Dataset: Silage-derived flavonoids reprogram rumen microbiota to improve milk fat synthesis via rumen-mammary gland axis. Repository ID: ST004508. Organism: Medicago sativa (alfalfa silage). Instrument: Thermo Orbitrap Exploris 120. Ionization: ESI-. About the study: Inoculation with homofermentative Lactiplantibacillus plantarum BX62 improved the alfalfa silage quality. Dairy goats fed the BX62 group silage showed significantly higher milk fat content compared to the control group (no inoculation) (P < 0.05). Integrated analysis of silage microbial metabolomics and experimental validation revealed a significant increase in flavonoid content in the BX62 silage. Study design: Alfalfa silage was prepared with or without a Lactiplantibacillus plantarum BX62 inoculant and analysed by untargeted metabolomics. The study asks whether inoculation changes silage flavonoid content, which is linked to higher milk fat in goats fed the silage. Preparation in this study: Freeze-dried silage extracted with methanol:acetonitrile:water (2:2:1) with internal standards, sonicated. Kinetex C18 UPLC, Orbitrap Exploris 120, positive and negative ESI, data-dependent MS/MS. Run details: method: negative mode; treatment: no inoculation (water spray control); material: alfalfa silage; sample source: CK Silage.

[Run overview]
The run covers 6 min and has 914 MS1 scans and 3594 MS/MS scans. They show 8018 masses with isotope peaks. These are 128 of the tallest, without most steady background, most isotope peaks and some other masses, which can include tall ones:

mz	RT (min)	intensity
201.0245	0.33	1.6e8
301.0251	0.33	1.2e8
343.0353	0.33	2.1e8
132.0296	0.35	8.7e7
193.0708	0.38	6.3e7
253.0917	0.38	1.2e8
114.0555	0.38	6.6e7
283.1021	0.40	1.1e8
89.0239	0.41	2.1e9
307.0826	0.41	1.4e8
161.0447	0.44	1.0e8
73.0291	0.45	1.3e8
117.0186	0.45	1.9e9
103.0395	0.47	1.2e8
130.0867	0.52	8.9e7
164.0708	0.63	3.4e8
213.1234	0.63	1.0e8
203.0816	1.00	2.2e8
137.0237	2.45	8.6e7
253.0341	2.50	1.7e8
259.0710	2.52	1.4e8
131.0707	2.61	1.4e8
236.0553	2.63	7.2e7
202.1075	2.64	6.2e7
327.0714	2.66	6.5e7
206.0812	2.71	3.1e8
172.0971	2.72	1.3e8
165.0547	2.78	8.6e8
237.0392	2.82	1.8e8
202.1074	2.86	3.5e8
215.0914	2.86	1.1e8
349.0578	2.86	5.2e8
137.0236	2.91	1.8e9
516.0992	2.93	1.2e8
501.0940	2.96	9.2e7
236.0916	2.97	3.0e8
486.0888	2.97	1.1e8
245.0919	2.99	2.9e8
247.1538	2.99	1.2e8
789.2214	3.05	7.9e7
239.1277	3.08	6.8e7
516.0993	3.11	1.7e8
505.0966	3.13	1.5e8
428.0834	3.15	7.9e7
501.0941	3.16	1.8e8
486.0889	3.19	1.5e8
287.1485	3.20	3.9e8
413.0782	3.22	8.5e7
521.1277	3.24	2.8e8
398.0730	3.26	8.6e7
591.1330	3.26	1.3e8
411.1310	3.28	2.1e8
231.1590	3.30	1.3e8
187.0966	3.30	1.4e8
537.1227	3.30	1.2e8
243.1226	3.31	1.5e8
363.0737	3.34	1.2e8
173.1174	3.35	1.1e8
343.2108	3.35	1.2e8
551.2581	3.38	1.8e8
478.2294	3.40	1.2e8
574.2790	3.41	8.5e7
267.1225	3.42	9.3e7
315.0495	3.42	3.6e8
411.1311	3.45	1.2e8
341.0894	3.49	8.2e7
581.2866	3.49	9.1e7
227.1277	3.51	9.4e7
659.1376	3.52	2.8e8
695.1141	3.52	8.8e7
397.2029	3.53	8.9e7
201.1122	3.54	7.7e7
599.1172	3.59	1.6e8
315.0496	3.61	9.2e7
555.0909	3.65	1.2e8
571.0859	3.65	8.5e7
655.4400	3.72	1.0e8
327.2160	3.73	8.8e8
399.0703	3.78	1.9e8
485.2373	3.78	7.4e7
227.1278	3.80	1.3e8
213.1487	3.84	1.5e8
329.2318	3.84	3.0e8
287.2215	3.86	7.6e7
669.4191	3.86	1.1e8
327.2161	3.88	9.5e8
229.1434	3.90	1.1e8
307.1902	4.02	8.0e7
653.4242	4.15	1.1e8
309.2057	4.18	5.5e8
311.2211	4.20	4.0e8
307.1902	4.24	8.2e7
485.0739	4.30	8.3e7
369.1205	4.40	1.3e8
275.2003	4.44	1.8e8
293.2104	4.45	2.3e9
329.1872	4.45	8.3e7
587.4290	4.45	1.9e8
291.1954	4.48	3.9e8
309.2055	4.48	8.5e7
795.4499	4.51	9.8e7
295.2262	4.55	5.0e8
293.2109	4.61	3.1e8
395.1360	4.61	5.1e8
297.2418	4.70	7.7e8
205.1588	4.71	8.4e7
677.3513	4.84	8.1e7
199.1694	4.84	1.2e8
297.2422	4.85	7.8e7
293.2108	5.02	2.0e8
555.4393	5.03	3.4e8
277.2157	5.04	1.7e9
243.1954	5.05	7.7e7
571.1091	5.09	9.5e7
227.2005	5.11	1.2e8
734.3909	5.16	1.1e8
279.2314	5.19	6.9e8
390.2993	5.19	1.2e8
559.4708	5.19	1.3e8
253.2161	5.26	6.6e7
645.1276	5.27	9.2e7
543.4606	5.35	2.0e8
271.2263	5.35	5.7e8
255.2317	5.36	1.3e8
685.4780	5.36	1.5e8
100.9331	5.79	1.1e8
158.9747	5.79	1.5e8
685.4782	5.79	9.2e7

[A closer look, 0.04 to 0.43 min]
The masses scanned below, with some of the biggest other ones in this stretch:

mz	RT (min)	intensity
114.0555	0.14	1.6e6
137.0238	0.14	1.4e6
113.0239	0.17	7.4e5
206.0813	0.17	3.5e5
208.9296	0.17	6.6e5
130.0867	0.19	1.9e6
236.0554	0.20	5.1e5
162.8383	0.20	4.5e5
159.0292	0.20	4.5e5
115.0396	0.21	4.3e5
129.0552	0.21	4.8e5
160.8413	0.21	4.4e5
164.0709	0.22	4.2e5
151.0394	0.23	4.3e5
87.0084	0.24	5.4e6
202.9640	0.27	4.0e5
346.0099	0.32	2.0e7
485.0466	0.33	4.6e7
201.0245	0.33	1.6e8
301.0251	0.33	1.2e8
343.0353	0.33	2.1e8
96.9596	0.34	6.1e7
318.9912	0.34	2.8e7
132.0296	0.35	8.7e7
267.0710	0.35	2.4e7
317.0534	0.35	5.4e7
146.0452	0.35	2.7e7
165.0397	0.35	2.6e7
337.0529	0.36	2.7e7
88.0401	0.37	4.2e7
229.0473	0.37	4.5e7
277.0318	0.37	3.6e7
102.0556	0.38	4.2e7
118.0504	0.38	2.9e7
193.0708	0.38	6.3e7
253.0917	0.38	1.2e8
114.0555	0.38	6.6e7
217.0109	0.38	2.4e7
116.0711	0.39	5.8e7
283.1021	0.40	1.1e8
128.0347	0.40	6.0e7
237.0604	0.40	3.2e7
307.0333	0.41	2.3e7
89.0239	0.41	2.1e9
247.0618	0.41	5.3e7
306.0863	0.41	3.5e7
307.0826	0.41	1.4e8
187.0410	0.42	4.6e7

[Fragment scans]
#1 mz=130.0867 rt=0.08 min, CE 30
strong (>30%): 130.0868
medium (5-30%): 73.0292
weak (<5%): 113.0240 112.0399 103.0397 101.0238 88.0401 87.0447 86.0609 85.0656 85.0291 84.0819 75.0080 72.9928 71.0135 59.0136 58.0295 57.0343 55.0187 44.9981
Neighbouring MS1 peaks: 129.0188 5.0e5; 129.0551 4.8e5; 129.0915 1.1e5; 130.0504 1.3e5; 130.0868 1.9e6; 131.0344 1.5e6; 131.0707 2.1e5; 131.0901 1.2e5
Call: Ion formula C6H12NO2-; adduct and structure open. Confidence 1.00.
Annotated peaks:
  57.0343 C3H5O-
  59.0136 C2H3O2-
  71.0135 C3H3O2-
  73.0292 C3H5O2-
  85.0291 C4H5O2-
  85.0656 C5H9O-
  87.0447 C4H7O2-
  88.0401 C3H6NO2-
  130.0868 precursor

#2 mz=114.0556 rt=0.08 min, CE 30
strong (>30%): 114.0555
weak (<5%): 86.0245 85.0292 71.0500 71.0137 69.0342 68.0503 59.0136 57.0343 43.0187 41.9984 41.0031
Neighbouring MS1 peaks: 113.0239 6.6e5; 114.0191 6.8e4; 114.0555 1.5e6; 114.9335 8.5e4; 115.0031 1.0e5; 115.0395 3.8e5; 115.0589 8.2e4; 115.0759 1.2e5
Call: Ion formula C5H8NO2-; adduct and structure open. Confidence 1.00. Likely class: Carboxylic acids and derivatives.
Annotated peaks:
  41.0031 C2HO-
  41.9984 CNO-
  43.0187 C2H3O-
  57.0343 C3H5O-
  59.0136 C2H3O2-
  68.0503 C4H6N-
  69.0342 C4H5O-
  71.0137 C3H3O2-
  71.0500 C4H7O-
  85.0292 C4H5O2-
  86.0245 C3H4NO2-
  114.0555 precursor

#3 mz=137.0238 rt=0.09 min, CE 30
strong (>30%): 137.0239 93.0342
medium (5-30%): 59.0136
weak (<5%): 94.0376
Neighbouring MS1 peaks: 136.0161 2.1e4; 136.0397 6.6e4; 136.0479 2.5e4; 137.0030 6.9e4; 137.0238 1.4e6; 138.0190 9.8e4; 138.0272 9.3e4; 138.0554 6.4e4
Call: C7H5O3-; most likely C7H6O3 as [M-H]-. No structure assigned. Confidence 0.99.
Annotated peaks:
  93.0342 C6H5O-
  137.0239 precursor
Structure candidates for C7H6O3 [M-H]-, most likely first:
  4-Hydroxybenzoic acid, O=C(O)c1ccc(O)cc1: 24%
  Salicylic acid, O=C(O)c1ccccc1O: 15%
  3-oxocyclohexa-1,4-diene-1-carboxylic acid, O=C1C=CCC(C(=O)O)=C1: 3%
  other: 58%

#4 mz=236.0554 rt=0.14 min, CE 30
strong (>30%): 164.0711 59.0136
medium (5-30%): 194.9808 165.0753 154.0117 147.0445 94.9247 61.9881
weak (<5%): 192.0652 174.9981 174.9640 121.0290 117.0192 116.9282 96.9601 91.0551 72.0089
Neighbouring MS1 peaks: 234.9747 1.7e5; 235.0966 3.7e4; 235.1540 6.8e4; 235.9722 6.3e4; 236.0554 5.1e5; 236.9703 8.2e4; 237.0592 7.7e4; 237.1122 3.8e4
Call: Ion formula C11H10NO5-; adduct and structure open. Confidence 1.00. Likely class: Carboxylic acids and derivatives.
Annotated peaks:
  59.0136 C2H3O2-
  72.0089 C2H2NO2-
  91.0551 C7H7-
  147.0445 C9H7O2-
  164.0711 C9H10NO2-
  192.0652 C10H10NO3-

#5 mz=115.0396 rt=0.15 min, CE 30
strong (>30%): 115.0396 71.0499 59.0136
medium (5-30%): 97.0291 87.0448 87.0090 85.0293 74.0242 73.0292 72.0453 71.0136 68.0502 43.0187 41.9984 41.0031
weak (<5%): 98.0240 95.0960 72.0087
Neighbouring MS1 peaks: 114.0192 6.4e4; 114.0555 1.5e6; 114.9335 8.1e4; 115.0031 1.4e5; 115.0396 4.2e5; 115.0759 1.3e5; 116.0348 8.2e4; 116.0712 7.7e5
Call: Ion formula C5H7O3-; adduct and structure open. Confidence 1.00.
Annotated peaks:
  41.0031 C2HO-
  43.0187 C2H3O-
  59.0136 C2H3O2-
  71.0136 C3H3O2-
  71.0499 C4H7O-
  73.0292 C3H5O2-
  85.0293 C4H5O2-
  87.0090 C3H3O3-
  87.0448 C4H7O2-
  97.0291 C5H5O2-
  115.0396 precursor

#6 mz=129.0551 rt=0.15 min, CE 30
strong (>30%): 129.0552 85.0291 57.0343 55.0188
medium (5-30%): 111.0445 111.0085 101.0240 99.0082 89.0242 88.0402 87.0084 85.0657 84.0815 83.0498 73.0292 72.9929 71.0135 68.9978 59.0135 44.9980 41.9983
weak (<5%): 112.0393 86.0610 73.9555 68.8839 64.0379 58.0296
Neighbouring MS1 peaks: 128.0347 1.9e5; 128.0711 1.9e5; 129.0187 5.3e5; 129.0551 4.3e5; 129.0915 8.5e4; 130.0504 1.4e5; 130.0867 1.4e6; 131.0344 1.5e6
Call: Ion formula C6H9O3-; adduct and structure open. Confidence 1.00.
Annotated peaks:
  44.9980 CHO2-
  55.0188 C3H3O-
  57.0343 C3H5O-
  59.0135 C2H3O2-
  68.9978 C3HO2-
  71.0135 C3H3O2-
  72.9929 C2HO3-
  73.0292 C3H5O2-
  83.0498 C5H7O-
  85.0291 C4H5O2-
  85.0657 C5H9O-
  87.0084 C3H3O3-
  89.0242 C3H5O3-
  99.0082 C4H3O3-
  101.0240 C4H5O3-
  111.0445 C6H7O2-
  129.0552 precursor

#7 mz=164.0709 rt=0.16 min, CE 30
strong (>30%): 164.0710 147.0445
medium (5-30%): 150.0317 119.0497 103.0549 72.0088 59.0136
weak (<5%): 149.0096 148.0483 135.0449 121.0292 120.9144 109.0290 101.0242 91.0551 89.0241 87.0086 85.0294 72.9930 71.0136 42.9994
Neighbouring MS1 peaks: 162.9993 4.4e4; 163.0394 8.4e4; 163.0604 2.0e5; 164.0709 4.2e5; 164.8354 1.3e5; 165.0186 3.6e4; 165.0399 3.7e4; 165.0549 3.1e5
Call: C9H11NO2, [M-H]-: Phenylalanine or an isomer (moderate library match). NC(Cc1ccccc1)C(=O)O.
Annotated peaks:
  72.0088 C2H2NO2-
  91.0551 C7H7-
  103.0549 C8H7-
  119.0497 C8H7O-
  121.0292 C7H5O2-
  147.0445 C9H7O2-
  164.0710 precursor

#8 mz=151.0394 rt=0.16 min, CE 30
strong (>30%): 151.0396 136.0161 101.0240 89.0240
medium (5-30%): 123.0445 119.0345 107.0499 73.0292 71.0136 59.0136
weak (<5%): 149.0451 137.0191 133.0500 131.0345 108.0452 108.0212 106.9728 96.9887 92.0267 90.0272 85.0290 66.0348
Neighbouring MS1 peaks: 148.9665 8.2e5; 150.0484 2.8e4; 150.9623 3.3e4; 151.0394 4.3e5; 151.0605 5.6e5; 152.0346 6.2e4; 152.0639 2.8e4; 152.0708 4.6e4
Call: C8H7O3-; most likely C8H8O3 as [M-H]-. No structure assigned. Confidence 0.98.
Annotated peaks:
  59.0136 C2H3O2-
  71.0136 C3H3O2-
  85.0290 C4H5O2-
  101.0240 C4H5O3-
  107.0499 C7H7O-
  123.0445 C7H7O2-
  136.0161 C7H4O3-•
  151.0396 precursor

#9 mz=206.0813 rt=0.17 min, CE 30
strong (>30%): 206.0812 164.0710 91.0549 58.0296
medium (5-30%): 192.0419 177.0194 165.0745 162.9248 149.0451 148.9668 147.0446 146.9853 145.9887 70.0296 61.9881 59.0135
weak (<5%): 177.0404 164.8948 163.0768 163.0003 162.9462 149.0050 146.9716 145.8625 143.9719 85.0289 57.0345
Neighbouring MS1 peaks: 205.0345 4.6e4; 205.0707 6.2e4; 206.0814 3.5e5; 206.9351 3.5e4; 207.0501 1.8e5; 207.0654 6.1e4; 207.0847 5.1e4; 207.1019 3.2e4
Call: [M-H]- of C11H13NO3: N-acetylphenylalanine, CC(=O)NC(Cc1ccccc1)C(=O)O, or an isomer much like it. Confidence 0.90. Likely class: Carboxylic acids and derivatives.
Annotated peaks:
  58.0296 C2H4NO-
  59.0135 C2H3O2-
  70.0296 C3H4NO-
  91.0549 C7H7-
  147.0446 C9H7O2-
  164.0710 C9H10NO2-
  206.0812 precursor
Structure candidates for C11H13NO3 [M-H]-, most likely first:
  N-acetylphenylalanine, CC(=O)NC(Cc1ccccc1)C(=O)O: 45%
  other: 55%

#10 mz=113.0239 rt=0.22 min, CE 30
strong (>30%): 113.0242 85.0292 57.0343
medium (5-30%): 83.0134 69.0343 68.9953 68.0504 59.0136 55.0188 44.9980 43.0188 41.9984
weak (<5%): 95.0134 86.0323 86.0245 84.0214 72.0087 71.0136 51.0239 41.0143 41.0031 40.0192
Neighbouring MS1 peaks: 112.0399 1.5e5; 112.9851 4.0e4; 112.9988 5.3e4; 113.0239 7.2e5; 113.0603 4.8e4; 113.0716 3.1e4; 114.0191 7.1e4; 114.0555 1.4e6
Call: Ion formula C5H5O3-; adduct and structure open. Confidence 1.00.
Annotated peaks:
  41.0031 C2HO-
  43.0188 C2H3O-
  44.9980 CHO2-
  55.0188 C3H3O-
  57.0343 C3H5O-
  59.0136 C2H3O2-
  69.0343 C4H5O-
  71.0136 C3H3O2-
  83.0134 C4H3O2-
  85.0292 C4H5O2-
  95.0134 C5H3O2-
  113.0242 precursor

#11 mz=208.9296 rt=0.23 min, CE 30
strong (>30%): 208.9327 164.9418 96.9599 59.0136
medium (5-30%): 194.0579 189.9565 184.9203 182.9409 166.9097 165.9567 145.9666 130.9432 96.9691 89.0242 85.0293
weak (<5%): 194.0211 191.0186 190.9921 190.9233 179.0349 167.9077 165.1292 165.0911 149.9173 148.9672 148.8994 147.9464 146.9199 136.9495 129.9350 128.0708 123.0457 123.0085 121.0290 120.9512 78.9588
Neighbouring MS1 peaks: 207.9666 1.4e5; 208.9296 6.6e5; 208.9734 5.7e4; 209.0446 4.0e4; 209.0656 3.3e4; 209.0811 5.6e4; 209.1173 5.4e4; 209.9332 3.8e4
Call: Reads as inorganic or metal-containing ion. Confidence 0.80.

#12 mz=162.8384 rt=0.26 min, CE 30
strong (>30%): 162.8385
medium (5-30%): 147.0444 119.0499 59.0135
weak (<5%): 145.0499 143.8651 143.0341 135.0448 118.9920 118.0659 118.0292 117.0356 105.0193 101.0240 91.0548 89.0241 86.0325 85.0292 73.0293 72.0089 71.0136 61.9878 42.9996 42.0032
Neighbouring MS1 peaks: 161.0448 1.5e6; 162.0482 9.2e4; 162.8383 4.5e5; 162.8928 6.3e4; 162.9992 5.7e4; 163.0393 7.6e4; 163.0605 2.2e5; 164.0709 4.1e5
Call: No confident match or formula. The spectrum may be mixed.

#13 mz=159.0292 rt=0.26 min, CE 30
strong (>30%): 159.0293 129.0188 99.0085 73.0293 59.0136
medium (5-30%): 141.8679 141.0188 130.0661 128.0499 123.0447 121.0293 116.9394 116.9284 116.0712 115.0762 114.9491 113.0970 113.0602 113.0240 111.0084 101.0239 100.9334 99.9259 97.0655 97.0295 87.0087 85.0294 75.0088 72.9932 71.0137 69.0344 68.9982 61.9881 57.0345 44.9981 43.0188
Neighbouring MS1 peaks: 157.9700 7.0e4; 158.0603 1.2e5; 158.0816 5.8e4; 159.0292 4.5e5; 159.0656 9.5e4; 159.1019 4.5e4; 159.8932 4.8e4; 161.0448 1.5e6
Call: Ion formula C6H7O5-; adduct and structure open. Confidence 1.00.
Annotated peaks:
  43.0188 C2H3O-
  44.9981 CHO2-
  57.0345 C3H5O-
  59.0136 C2H3O2-
  68.9982 C3HO2-
  69.0344 C4H5O-
  71.0137 C3H3O2-
  72.9932 C2HO3-
  73.0293 C3H5O2-
  75.0088 C2H3O3-
  85.0294 C4H5O2-
  87.0087 C3H3O3-
  97.0295 C5H5O2-
  99.0085 C4H3O3-
  101.0239 C4H5O3-
  111.0084 C5H3O3-
  113.0240 C5H5O3-
  129.0188 C5H5O4-
  141.0188 C6H5O4-
  159.0293 precursor

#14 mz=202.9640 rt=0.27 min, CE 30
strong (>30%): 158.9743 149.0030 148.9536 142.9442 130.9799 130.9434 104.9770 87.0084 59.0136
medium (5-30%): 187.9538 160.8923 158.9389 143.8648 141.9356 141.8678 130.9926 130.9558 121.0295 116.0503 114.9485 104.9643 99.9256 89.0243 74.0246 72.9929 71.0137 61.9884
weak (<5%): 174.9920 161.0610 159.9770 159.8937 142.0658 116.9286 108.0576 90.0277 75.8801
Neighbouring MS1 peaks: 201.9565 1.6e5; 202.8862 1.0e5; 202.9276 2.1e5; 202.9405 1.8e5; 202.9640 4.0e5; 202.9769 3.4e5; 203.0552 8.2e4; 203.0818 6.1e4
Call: Reads as inorganic or metal-containing ion. Confidence 0.65. The spectrum may be mixed.

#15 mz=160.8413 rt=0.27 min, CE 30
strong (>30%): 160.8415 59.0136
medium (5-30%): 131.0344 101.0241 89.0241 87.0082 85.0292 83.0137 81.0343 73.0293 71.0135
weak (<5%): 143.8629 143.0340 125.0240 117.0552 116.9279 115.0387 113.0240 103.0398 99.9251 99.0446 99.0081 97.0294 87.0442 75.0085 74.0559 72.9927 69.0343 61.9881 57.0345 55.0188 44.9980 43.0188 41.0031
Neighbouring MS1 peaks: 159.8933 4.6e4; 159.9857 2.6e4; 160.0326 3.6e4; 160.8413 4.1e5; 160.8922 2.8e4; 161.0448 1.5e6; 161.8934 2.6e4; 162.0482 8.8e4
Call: Not annotated. The spectrum may be mixed.

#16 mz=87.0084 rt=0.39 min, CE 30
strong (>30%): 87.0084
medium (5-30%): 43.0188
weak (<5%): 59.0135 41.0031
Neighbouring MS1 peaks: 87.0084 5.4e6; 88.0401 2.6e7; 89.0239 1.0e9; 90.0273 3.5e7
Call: Ion formula C3H3O3-; adduct and structure open. Confidence 1.00.
Annotated peaks:
  41.0031 C2HO-
  43.0188 C2H3O-
  59.0135 C2H3O2-
  87.0084 precursor

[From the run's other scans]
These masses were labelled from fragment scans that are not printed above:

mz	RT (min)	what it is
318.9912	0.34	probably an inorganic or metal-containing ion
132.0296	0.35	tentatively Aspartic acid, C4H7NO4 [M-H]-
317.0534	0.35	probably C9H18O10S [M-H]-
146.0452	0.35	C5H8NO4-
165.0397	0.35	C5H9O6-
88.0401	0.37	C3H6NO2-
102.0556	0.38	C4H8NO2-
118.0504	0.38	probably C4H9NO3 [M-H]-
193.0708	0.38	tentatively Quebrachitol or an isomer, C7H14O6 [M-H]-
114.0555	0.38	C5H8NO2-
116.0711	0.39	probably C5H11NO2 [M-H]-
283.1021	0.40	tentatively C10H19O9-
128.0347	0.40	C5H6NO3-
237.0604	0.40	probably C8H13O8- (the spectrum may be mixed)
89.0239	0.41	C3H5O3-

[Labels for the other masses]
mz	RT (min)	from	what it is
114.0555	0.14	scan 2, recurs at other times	C5H8NO2- (perhaps background, or a peak's tail)
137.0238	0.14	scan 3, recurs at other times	probably C7H6O3 [M-H]- (perhaps background, or a peak's tail)
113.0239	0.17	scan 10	C5H5O3-
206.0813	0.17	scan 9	N-acetylphenylalanine or an isomer, C11H13NO3 [M-H]-
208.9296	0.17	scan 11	probably an inorganic or metal-containing ion
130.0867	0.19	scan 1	C6H12NO2-
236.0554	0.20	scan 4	C11H10NO5-
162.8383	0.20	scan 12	no label
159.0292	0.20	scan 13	C6H7O5-
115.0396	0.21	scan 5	C5H7O3-
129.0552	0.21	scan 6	C6H9O3-
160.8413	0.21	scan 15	no label
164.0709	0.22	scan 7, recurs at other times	tentatively Phenylalanine or an isomer, C9H11NO2 [M-H]- (perhaps background, or a peak's tail)
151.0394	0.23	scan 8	probably C8H8O3 [M-H]-
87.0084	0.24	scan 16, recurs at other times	C3H3O3- (perhaps background, or a peak's tail)
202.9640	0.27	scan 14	probably an inorganic or metal-containing ion
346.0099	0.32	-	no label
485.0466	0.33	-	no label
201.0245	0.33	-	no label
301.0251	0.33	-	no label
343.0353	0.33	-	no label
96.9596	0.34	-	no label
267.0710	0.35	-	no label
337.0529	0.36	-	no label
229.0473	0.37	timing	probably [M+Cl]- of the molecule that gives 193.0708 (tentatively Quebrachitol or an isomer)
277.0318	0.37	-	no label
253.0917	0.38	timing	probably [M+CH3COO]- of the molecule that gives 193.0708 (tentatively Quebrachitol or an isomer)
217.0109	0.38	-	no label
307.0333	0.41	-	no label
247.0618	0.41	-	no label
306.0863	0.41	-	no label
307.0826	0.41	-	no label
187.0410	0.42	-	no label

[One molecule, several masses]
- At 0.38 min, 3 masses probably come from one molecule, tentatively Quebrachitol or an isomer (C7H14O6): 193.0708 [M-H]-, 253.0917 [M+CH3COO]- and 229.0473 [M+Cl]-.